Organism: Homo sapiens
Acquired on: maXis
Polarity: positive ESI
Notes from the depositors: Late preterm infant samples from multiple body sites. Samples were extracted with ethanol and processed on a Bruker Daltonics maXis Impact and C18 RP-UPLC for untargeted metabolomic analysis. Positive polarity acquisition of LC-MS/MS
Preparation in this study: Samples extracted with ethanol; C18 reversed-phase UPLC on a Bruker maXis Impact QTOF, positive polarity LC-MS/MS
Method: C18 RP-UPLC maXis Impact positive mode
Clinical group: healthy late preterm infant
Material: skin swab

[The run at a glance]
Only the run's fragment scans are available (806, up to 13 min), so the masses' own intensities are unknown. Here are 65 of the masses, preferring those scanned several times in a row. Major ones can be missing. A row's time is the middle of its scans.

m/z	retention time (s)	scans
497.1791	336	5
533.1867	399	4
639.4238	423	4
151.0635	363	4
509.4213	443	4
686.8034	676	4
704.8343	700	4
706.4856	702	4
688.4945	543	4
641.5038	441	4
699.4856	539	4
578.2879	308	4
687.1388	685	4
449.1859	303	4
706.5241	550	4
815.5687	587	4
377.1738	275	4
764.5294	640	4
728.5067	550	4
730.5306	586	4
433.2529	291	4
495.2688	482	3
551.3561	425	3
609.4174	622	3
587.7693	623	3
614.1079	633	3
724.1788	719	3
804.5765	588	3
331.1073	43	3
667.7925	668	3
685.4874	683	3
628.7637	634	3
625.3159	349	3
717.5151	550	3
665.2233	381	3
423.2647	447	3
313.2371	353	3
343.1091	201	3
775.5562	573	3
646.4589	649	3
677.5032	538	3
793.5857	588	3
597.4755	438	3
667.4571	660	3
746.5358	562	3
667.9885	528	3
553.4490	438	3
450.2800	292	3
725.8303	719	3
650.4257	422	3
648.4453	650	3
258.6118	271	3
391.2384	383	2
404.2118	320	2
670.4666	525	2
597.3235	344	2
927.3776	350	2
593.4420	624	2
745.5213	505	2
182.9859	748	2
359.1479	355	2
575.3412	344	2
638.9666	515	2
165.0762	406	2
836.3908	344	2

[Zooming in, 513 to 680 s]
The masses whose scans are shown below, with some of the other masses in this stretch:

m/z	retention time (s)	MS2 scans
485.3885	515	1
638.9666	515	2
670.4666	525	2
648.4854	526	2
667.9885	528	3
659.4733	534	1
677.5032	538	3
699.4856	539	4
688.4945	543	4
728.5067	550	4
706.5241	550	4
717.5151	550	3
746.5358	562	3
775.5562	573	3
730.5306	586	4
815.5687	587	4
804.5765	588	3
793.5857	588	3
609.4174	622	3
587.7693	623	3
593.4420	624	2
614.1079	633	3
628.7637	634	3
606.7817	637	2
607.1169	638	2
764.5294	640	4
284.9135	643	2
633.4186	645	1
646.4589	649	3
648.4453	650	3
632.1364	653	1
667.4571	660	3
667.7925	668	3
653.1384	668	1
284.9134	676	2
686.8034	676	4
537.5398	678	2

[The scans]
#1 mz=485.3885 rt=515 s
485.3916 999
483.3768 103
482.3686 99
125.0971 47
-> Tentative composition C30H52NaO3+. What was isolated is the M+2 isotope of that ion.

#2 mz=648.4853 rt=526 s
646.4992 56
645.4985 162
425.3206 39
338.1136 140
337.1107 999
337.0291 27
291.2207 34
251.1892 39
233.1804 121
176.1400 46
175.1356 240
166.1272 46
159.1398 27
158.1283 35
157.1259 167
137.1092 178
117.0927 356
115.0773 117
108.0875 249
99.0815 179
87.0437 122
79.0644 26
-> By mass alone: 137.1092 C8H13N2+, 115.0773 C6H11O2+, 87.0437 C4H7O2+.

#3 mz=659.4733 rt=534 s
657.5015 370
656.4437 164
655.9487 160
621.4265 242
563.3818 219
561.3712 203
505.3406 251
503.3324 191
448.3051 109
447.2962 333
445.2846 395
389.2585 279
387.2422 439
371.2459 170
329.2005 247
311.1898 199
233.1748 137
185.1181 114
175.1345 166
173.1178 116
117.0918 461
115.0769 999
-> Tentative composition C34H68NaO10+. Another ion of the same compound would help confirm this.
Fragment ions:
- 389.2585: C20H37O7+
- 233.1748: C12H25O4+
- 185.1181: C10H17O3+
- 175.1345: C9H19O3+
- 173.1178: C9H17O3+
- 117.0918: C6H13O2+
- 115.0769: C6H11O2+

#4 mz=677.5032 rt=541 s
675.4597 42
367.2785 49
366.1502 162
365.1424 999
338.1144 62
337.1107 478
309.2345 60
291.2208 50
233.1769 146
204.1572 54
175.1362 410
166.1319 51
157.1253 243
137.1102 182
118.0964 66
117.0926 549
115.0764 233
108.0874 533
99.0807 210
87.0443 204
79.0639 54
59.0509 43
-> Tentative composition C37H70N2NaO7+. This scan alone may not settle the call.

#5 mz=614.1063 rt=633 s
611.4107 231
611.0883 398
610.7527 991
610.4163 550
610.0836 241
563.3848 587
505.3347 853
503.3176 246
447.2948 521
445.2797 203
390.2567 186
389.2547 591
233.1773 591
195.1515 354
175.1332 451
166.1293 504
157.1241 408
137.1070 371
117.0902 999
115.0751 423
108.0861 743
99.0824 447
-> By mass alone: 99.0824 C6H11O+.

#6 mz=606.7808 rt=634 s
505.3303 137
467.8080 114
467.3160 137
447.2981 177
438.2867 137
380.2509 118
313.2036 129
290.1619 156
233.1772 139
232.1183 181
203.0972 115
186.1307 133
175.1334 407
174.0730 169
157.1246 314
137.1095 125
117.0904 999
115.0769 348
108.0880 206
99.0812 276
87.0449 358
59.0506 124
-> By mass alone: 137.1095 C8H13N2+, 87.0449 C4H7O2+, 59.0506 C3H7O+.

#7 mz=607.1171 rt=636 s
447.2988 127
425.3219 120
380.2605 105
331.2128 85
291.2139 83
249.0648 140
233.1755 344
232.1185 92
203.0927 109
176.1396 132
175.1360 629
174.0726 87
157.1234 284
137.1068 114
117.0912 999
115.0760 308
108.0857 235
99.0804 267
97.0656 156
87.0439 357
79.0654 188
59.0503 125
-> By mass alone: 87.0439 C4H7O2+, 59.0503 C3H7O+.

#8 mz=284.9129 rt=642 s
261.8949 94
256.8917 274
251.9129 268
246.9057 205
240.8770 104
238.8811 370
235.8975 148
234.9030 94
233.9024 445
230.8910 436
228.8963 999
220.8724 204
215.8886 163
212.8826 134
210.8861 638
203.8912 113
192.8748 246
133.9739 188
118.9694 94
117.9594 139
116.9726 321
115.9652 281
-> Likely inorganic or metal-containing ion.

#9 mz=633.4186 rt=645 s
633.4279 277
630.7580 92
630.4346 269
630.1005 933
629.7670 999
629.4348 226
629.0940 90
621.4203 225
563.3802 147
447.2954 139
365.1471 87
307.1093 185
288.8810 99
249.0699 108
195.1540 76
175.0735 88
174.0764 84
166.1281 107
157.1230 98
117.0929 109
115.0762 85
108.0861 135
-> By mass alone: 117.0929 C6H13O2+.

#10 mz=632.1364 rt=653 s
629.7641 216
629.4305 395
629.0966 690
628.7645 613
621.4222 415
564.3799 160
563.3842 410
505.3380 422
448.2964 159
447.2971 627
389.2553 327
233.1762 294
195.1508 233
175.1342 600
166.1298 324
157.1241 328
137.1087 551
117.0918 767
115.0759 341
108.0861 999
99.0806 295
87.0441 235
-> By mass alone: 137.1087 C8H13N2+, 87.0441 C4H7O2+.

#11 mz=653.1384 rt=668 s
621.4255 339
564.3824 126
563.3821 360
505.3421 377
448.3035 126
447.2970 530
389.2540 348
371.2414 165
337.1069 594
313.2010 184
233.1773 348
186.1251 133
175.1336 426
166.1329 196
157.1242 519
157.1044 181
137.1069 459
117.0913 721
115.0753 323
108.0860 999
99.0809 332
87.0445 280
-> By mass alone: 157.1242 C9H17O2+, 87.0445 C4H7O2+.

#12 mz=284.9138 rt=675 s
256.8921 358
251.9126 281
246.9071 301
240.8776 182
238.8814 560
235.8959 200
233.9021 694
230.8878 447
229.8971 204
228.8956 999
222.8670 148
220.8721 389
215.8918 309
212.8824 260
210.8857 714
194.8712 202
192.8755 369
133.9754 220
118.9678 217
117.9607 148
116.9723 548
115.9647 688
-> Likely inorganic or metal-containing ion.

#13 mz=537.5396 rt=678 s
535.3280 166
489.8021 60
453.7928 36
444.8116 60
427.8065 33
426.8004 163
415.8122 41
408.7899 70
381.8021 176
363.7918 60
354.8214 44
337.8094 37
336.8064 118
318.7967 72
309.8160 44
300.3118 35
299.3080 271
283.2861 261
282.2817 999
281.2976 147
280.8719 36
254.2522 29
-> Tentatively N-[2-(hexadecanoylamino)ethyl]hexadecanamide, CCCCCCCCCCCCCCCC(=O)NCCNC(=O)CCCCCCCCCCCCCCC or a related isomer (C34H68N2O2, [M+H]+). Likely class: Fatty Acyls.
Fragment ions:
- 299.3080: C18H39N2O+
- 282.2817: C18H36NO+
- 281.2976: C18H37N2+

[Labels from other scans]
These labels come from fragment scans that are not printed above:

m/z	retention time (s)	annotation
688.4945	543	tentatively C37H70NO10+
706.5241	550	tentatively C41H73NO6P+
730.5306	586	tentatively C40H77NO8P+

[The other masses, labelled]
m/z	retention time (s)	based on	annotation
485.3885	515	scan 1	perhaps an isotope peak of C30H52NaO3+
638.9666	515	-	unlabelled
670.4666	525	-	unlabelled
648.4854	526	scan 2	unlabelled
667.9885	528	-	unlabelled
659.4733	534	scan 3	tentatively C34H68NaO10+
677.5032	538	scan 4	tentatively C37H70N2NaO7+
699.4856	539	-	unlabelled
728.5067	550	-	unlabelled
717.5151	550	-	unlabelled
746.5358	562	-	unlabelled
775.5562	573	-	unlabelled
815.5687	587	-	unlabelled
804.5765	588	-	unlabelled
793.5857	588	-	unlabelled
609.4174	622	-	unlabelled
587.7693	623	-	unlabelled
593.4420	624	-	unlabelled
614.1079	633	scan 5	unlabelled
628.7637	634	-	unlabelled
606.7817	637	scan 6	unlabelled
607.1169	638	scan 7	unlabelled
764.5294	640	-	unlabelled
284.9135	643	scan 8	probably an inorganic or metal-containing ion
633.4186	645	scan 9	unlabelled
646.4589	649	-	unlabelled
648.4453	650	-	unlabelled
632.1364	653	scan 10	unlabelled
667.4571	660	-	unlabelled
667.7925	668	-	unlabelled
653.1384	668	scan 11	unlabelled
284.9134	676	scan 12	probably an inorganic or metal-containing ion
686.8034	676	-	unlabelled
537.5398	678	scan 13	tentatively N-[2-(hexadecanoylamino)ethyl]hexadecanamide or an isomer, C34H68N2O2 [M+H]+, usually a lab contaminant